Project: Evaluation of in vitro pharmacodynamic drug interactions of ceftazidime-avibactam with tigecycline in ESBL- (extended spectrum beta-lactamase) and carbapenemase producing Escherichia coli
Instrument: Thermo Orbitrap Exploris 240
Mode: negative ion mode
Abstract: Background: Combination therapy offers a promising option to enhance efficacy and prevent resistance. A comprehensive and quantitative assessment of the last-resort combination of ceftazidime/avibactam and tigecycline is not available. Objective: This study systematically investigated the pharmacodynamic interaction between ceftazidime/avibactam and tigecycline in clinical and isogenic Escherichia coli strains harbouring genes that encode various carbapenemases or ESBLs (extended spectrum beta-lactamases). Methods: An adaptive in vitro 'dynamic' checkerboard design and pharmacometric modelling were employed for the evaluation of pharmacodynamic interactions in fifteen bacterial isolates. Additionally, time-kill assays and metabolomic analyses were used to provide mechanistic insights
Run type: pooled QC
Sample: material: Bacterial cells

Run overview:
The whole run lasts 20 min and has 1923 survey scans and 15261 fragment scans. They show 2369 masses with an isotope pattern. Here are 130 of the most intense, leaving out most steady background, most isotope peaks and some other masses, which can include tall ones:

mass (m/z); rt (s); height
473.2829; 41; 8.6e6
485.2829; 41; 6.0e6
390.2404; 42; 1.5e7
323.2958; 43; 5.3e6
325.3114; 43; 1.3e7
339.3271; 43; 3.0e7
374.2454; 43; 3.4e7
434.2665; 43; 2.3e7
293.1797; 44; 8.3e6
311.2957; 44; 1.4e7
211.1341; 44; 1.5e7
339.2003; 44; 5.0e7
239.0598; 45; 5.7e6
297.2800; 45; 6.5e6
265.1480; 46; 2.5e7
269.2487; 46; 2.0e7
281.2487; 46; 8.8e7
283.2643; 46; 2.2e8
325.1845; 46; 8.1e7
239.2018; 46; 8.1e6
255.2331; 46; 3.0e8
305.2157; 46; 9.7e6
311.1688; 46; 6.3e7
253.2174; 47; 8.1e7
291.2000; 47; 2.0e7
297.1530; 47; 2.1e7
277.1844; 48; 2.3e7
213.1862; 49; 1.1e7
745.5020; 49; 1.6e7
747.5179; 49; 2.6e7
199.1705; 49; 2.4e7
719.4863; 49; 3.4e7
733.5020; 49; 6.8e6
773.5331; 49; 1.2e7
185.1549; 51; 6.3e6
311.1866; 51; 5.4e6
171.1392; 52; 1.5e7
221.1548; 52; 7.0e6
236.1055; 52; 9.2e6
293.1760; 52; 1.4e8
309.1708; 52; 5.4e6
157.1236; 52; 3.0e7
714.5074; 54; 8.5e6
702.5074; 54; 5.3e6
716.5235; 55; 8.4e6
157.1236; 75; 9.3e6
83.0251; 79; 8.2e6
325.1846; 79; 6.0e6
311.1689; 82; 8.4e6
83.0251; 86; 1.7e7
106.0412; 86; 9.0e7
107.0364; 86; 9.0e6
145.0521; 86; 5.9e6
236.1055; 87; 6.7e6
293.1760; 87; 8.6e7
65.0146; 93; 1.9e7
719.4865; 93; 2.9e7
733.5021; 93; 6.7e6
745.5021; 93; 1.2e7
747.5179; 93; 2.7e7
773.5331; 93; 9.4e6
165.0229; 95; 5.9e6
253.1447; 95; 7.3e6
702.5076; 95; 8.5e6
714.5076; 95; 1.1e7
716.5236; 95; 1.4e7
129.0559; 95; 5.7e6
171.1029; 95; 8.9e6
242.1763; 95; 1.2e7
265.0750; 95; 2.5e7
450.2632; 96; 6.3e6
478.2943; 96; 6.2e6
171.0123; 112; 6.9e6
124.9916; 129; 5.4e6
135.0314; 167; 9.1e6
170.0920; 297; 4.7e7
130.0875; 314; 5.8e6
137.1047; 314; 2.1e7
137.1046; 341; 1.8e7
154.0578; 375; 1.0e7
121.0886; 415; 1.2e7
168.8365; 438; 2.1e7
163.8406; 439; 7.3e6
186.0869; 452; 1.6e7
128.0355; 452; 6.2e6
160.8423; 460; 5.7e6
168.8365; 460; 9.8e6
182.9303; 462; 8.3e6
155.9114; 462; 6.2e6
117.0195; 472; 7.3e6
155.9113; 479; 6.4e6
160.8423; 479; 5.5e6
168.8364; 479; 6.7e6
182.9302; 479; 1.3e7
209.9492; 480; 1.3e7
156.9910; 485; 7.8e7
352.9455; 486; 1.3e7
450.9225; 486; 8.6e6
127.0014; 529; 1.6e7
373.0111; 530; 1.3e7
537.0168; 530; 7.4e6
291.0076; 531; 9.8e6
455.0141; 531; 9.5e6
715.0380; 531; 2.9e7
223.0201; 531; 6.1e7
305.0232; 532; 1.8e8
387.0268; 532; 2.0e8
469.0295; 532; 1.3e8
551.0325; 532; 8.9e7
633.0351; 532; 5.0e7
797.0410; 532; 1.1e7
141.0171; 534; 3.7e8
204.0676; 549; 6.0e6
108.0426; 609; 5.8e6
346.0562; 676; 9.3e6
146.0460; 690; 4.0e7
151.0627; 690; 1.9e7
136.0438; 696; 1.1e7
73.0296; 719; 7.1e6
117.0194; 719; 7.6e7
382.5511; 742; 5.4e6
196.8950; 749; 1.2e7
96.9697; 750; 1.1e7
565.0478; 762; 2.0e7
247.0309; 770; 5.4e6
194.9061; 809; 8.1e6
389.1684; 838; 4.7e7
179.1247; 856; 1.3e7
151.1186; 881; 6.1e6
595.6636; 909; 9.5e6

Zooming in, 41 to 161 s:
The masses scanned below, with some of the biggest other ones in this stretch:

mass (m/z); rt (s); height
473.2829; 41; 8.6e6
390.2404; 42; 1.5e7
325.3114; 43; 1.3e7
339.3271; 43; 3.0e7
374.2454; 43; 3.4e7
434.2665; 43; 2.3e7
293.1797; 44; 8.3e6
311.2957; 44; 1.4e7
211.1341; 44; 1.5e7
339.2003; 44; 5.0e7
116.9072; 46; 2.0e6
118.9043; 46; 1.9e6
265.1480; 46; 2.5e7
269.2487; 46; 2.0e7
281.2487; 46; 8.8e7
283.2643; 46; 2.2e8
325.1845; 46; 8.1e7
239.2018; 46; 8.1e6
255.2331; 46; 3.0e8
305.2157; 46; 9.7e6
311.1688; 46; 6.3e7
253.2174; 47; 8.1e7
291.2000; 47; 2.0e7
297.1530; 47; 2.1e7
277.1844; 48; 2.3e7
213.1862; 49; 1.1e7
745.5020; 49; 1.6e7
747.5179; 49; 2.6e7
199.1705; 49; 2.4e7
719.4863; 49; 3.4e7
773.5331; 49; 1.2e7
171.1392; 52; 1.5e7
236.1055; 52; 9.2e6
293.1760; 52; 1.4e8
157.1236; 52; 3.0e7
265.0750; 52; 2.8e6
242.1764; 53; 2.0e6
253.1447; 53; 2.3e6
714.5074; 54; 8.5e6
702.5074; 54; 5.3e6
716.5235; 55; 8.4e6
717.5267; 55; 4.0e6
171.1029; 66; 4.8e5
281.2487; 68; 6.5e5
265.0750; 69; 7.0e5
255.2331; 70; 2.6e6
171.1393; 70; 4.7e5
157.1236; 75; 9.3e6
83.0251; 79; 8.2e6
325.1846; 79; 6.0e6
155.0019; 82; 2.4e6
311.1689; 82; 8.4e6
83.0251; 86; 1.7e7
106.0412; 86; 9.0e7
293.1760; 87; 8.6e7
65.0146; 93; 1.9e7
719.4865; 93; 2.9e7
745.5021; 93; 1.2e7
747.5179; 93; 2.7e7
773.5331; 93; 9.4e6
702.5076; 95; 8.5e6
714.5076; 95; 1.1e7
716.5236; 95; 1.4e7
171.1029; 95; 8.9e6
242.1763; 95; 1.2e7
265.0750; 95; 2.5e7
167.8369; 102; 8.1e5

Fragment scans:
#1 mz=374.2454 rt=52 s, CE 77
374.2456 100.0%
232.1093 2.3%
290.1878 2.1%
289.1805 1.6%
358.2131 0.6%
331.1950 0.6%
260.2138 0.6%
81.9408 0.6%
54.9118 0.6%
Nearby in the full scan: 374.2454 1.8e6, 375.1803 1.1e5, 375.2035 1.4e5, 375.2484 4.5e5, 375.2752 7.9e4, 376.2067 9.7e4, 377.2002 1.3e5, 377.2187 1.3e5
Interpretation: Best ion formula, uncertain: C21H32N3O3-. (p = 0.79).
Peaks:
- 232.1093 C12H14N3O2-
- 260.2138 C16H26N3-
- 289.1805 C18H25O3- (loss of C3H7N3)
- 290.1878 C16H24N3O2- (loss of C5H8O)
- 358.2131 C20H28N3O3- (loss of CH4)
- 374.2456 C21H32N3O3- precursor

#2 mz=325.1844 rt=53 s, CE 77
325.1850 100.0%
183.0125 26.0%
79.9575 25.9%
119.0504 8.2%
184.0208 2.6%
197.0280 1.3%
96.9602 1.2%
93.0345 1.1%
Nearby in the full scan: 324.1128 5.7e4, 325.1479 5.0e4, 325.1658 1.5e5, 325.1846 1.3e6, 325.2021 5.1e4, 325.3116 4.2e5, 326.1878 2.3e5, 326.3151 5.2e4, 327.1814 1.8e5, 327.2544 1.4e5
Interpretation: Likely formula C18H30O3S ([M-H]-, ion C18H29O3S-). (p = 0.99). Class: Benzene and substituted derivatives.
Ranked candidates for C18H30O3S [M-H]-:
- 4-dodecan-3-ylbenzenesulfonic acid, CCCCCCCCCC(CC)c1ccc(S(=O)(=O)O)cc1 (0.14)
- 2-dodecan-3-ylbenzenesulfonic acid, CCCCCCCCCC(CC)c1ccccc1S(=O)(=O)O (0.05)
- 4-dodecan-2-ylbenzenesulfonic acid, CCCCCCCCCCC(C)c1ccc(S(=O)(=O)O)cc1 (0.05)
- other (0.76)
Peaks:
- 93.0345 C6H5O-
- 119.0504 C8H7O-
- 183.0125 C8H7O3S-
- 197.0280 C9H9O3S-
- 325.1850 C18H29O3S- precursor

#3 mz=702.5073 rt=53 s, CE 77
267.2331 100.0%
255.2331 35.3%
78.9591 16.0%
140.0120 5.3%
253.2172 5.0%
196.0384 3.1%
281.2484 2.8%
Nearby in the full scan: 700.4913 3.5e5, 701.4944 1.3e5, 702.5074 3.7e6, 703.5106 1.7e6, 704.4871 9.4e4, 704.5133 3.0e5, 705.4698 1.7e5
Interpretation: phosphatidylethanolamine; PE 16:0_17:1; C38H74NO8P; [M-H]-.
Peaks:
- 78.9591 O3P-
- 140.0120 C2H7NO4P-
- 253.2172 C16H29O2-
- 255.2331 C16H31O2-
- 267.2331 C17H31O2-

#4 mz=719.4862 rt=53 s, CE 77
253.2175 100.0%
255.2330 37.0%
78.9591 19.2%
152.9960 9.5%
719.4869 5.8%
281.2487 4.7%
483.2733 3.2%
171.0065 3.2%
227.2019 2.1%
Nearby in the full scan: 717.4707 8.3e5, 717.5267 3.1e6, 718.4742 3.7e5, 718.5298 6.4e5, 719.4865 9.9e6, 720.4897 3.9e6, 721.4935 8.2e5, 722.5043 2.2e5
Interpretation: The fragments point to phosphatidylglycerol (or its isomer BMP): PG 16:0_16:1, C38H73O10P, [M-H]-.
Peaks:
- 78.9591 O3P-
- 152.9960 C3H6O5P-
- 253.2175 C16H29O2-
- 255.2330 C16H31O2-
- 281.2487 C18H33O2-
- 719.4869 C38H72O10P- precursor

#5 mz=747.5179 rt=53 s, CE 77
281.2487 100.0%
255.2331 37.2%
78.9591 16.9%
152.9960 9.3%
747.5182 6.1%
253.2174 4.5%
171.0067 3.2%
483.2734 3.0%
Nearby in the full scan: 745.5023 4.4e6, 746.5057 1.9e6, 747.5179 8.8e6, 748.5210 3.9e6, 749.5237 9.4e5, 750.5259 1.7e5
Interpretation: phosphatidylglycerol (or its isomer BMP); PG 16:0_18:1; C40H77O10P; [M-H]-.
Peaks:
- 78.9591 O3P-
- 152.9960 C3H6O5P-
- 253.2174 C16H29O2-
- 255.2331 C16H31O2-
- 281.2487 C18H33O2-
- 747.5182 C40H76O10P- precursor

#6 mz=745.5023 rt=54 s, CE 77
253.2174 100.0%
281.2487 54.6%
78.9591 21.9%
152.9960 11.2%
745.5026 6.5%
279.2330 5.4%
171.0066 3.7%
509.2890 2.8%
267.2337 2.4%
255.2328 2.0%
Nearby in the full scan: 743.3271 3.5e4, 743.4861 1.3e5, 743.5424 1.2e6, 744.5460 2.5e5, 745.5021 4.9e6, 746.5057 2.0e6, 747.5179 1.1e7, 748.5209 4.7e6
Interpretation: [M-H]- of PG 16:1_18:1, C40H75O10P (rule-based lipid annotation).
Peaks:
- 78.9591 O3P-
- 152.9960 C3H6O5P-
- 253.2174 C16H29O2-
- 279.2330 C18H31O2-
- 281.2487 C18H33O2-
- 745.5026 C40H74O10P- precursor

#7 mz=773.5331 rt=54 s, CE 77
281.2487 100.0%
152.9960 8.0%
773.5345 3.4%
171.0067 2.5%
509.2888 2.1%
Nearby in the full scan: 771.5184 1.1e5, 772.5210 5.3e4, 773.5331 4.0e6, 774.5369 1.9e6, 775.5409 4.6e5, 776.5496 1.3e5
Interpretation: Likely formula C42H79O10P ([M-H]-, ion C42H78O10P-). (p = 0.93).
Peaks:
- 152.9960 C3H6O5P-
- 281.2487 C18H33O2-
- 773.5345 C42H78O10P- precursor

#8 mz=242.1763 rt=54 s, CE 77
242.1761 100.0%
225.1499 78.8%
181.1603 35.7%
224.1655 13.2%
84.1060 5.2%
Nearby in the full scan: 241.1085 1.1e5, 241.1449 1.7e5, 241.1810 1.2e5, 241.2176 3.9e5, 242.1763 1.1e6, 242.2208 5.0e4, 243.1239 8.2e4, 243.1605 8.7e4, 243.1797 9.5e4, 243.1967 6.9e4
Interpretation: Likely formula C13H25NO3 ([M-H]-, ion C13H24NO3-). (p = 1.00). Class: Fatty Acyls.
Ranked candidates for C13H25NO3 [M-H]-:
- 13-amino-13-oxotridecanoic acid, NC(=O)CCCCCCCCCCCC(=O)O (in silico) (0.17)
- other (0.83)
Peaks:
- 181.1603 C12H21O- (loss of CH3NO2)
- 224.1655 C13H22NO2- (loss of H2O)
- 225.1499 C13H21O3- (loss of NH3)
- 242.1761 C13H24NO3- precursor

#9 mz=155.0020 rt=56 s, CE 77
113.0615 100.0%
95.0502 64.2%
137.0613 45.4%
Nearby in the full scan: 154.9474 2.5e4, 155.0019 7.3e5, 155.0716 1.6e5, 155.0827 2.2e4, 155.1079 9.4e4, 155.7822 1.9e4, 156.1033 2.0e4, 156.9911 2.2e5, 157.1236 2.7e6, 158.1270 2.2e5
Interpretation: Best ion formula, uncertain: C3H7O5S-. This scan alone may not settle the call.

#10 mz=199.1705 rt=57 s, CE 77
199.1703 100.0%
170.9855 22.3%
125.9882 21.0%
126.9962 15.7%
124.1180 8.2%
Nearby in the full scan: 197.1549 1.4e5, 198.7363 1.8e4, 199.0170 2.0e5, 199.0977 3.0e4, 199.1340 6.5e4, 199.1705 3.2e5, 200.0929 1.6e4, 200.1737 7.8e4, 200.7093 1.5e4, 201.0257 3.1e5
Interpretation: Ion formula C12H23O2-; adduct and structure open.

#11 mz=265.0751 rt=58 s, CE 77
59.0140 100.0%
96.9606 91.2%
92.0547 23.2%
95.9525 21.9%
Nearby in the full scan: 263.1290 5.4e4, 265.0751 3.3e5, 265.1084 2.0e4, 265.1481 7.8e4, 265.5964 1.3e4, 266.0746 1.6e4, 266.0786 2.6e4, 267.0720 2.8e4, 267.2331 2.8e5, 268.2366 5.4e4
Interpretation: Best ion formula, uncertain: C10H17O6S-. (p = 0.62).
Peaks:
- 59.0140 C2H3O2-
- 96.9606 HO4S-

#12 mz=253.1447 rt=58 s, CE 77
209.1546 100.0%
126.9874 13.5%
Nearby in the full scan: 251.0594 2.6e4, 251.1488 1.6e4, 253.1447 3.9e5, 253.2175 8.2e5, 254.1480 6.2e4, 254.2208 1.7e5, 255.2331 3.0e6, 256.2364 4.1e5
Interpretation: Likely formula C14H22O4 ([M-H]-, ion C14H21O4-). This scan alone may not settle the call. (p = 0.75) The spectrum may be mixed.
Ranked candidates for C14H22O4 [M-H]-:
- C=C1C(=O)OC(CCCCCCCC)C1C(=O)O (0.32)
- 4-methyl-2-octyl-5-oxo-2H-furan-3-carboxylic acid, CCCCCCCCC1OC(=O)C(C)=C1C(=O)O (0.03)
- other (0.65)
Peaks:
- 209.1546 C13H21O2- (loss of CO2)

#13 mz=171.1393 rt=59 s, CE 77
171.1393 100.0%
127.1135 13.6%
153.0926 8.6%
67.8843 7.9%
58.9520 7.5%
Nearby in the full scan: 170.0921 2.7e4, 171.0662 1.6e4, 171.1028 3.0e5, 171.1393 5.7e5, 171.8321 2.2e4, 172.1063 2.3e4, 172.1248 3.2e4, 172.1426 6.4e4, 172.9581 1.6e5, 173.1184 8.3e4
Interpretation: Likely formula C10H20O2 ([M-H]-, ion C10H19O2-).

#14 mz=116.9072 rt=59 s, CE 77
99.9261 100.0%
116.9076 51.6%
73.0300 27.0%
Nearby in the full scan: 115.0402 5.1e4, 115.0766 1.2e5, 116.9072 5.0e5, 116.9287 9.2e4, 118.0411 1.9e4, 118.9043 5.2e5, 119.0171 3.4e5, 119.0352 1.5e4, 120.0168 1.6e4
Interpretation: Ion formula CCl3-; adduct and structure open.

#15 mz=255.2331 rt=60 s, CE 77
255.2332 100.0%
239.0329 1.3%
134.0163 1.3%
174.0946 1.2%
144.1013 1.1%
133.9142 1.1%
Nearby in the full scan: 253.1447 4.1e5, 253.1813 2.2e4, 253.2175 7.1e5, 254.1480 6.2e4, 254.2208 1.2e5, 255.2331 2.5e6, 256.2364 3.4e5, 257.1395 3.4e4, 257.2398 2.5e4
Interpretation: Best ion formula, uncertain: C16H31O2-. Possibly formed in the source.

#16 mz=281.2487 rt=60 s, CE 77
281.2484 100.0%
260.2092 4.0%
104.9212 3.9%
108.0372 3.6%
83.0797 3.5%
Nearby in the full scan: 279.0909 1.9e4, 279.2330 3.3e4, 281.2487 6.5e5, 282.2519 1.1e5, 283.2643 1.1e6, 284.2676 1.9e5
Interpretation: Ion formula C18H33O2-; adduct and structure open. Possibly formed in the source.

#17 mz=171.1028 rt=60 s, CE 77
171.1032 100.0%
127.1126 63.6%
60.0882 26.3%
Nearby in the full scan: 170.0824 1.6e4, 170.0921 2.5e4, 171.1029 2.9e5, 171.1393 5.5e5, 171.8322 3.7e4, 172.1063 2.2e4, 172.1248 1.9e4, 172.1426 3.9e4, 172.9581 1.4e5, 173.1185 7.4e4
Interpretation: Ion formula C9H15O3-; adduct and structure open. This scan alone may not settle the call. (p = 0.98) The spectrum may be mixed.
Peaks:
- 127.1126 C8H15O- (loss of CO2)
- 171.1032 C9H15O3- precursor

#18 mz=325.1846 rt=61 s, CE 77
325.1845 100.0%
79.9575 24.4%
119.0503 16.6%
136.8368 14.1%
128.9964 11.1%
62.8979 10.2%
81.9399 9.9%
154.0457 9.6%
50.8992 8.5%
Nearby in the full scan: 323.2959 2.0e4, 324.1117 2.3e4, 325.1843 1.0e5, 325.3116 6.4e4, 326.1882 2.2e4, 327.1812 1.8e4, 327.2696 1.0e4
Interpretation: Likely formula C18H30O3S ([M-H]-, ion C18H29O3S-).

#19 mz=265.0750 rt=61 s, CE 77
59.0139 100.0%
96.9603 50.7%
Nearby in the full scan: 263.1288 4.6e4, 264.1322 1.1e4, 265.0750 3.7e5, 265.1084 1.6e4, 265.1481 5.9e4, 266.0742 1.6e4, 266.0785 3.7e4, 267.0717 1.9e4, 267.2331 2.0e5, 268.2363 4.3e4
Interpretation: Ion formula C10H17O6S-; adduct and structure open. This scan alone may not settle the call. (p = 0.92).
Peaks:
- 59.0139 C2H3O2-
- 96.9603 HO4S-

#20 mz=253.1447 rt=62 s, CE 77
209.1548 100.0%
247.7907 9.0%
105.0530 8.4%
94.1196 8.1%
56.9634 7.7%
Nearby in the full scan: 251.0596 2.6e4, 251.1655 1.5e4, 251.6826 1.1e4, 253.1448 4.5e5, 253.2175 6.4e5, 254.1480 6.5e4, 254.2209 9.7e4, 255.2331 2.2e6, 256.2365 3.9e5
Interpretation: Likely formula C14H22O4 ([M-H]-, ion C14H21O4-). (p = 0.78) The spectrum may be mixed.
Ranked candidates for C14H22O4 [M-H]-:
- C=C1C(=O)OC(CCCCCCCC)C1C(=O)O (0.36)
- other (0.64)
Peaks:
- 209.1548 C13H21O2- (loss of CO2)

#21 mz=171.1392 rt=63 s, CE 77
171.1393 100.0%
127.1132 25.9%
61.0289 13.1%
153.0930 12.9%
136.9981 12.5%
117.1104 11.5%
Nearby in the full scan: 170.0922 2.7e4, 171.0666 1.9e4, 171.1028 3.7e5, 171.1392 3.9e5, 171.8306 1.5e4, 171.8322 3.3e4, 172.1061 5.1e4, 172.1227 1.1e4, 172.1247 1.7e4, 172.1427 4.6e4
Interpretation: Likely formula C10H20O2 ([M-H]-, ion C10H19O2-). (p = 0.89).
Ranked candidates for C10H20O2 [M-H]-:
- 2-ethyl-4,4-dimethylhexanoic acid, CCC(CC(C)(C)CC)C(=O)O (0.14)
- 2-ethyl-2,5-dimethylhexanoic acid, CCC(C)(CCC(C)C)C(=O)O (0.07)
- dec-1-ene-2,3-diol, C=C(O)C(O)CCCCCCC (0.05)
- other (0.74)
Peaks:
- 61.0289 C2H5O2-
- 127.1132 C8H15O- (loss of C2H4O)
- 171.1393 C10H19O2- precursor

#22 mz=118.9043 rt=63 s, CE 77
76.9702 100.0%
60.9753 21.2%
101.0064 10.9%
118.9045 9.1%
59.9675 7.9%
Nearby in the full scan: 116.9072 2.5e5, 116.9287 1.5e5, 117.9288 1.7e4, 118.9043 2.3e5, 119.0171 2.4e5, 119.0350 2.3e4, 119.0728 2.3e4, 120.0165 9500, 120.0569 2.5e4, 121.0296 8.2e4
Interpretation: Likely inorganic or metal-containing ion. (p = 0.80) The spectrum may be mixed.

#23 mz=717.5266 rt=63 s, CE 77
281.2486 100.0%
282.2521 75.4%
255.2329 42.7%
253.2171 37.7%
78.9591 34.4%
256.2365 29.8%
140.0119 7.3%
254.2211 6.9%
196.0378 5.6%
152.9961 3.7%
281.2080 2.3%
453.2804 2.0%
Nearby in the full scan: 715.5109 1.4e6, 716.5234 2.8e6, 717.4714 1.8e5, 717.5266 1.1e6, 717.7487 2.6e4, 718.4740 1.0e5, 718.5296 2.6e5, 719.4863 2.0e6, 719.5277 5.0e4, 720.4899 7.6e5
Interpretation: Probably PE 34:1, C39H76NO8P, as [M-H]-. What was isolated is the M+1 isotope of that ion. (p = 0.79)

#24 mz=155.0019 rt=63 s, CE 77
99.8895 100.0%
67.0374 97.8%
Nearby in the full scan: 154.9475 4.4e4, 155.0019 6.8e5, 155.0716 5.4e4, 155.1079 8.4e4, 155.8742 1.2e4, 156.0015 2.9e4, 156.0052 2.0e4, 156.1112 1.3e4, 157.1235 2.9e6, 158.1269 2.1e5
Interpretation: Best ion formula, uncertain: C3H7O5S-. This scan alone may not settle the call.

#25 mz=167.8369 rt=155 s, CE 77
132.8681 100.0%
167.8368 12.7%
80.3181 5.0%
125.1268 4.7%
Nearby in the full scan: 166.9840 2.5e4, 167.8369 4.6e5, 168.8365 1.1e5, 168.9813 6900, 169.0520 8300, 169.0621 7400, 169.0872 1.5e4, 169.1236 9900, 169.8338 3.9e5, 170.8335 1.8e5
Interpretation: Likely inorganic or metal-containing ion. This scan alone may not settle the call. (p = 0.78)

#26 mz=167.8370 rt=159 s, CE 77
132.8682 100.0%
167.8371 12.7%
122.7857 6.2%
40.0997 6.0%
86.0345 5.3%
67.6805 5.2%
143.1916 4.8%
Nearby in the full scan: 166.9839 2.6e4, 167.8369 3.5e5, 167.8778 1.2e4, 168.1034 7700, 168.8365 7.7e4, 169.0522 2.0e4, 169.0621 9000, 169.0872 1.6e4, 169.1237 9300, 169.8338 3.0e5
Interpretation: Likely inorganic or metal-containing ion. This scan alone may not settle the call. (p = 0.78)

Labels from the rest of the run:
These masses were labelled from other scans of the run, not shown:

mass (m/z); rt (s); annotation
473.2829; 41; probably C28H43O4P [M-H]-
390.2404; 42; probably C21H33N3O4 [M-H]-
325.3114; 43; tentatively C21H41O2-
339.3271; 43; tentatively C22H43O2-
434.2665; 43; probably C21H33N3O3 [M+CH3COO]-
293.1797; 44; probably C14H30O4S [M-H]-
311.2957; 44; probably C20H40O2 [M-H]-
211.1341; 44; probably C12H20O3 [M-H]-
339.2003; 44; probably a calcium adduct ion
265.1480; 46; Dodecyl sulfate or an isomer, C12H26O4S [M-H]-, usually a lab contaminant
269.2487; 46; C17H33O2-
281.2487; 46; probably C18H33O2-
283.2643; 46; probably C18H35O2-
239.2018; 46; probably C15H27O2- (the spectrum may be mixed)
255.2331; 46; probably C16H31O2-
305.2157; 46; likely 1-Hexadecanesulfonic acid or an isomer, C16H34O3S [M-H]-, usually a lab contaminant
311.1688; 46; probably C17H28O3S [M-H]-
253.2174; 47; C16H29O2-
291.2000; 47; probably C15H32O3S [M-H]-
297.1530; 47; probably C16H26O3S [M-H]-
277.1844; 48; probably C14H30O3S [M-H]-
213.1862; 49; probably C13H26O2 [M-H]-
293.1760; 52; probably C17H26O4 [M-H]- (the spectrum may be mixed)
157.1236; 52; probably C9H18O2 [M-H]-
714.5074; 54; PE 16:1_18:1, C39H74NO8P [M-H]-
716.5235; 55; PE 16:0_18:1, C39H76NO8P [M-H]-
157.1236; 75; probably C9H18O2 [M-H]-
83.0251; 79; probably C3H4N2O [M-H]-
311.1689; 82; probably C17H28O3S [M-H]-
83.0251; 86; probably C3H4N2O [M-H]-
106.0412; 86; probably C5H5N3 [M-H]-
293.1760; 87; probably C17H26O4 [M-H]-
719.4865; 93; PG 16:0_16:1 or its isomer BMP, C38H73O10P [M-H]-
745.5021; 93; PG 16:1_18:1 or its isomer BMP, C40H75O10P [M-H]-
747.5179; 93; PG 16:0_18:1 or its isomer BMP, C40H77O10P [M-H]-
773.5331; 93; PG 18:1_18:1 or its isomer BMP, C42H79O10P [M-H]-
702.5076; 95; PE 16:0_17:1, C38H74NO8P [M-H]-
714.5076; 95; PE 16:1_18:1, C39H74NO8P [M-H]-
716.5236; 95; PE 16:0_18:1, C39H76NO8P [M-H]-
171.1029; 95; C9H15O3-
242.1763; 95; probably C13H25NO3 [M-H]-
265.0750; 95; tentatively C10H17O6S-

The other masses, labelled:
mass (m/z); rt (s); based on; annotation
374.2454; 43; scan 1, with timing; probably [M-H]- of the molecule that gives 434.2665 (C21H33N3O3)
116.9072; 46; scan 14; probably CCl3-
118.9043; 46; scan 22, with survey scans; probably an isotope peak of 116.9072
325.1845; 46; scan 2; probably C18H30O3S [M-H]-
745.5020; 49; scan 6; PG 16:1_18:1 or its isomer BMP, C40H75O10P [M-H]-
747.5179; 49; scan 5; PG 16:0_18:1 or its isomer BMP, C40H77O10P [M-H]-
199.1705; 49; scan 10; probably C12H23O2-
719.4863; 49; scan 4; PG 16:0_16:1 or its isomer BMP, C38H73O10P [M-H]-
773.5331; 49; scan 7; probably C42H79O10P [M-H]-
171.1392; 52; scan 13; probably C10H20O2 [M-H]-
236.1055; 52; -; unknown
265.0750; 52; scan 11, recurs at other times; tentatively C10H17O6S- (perhaps background, or a peak's tail)
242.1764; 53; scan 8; probably C13H25NO3 [M-H]-
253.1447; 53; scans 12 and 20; probably C14H22O4 [M-H]- (the spectrum may be mixed)
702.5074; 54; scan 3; PE 16:0_17:1, C38H74NO8P [M-H]-
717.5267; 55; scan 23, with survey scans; probably an isotope peak of 716.5235
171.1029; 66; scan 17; probably C9H15O3- (the spectrum may be mixed)
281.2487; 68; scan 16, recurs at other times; probably C18H33O2- (perhaps background, or a peak's tail)
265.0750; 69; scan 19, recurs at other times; probably C10H17O6S- (perhaps background, or a peak's tail)
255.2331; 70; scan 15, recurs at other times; tentatively C16H31O2- (perhaps background, or a peak's tail)
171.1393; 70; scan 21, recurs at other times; probably C10H20O2 [M-H]- (perhaps background, or a peak's tail)
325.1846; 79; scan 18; probably C18H30O3S [M-H]-
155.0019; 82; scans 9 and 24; tentatively C3H7O5S-
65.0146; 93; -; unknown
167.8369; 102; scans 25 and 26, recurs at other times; probably an inorganic or metal-containing ion (perhaps background, or a peak's tail)

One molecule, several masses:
- At 43 s, 2 masses probably come from one molecule, C21H33N3O3: 434.2665 [M+CH3COO]- and 374.2454 [M-H]-.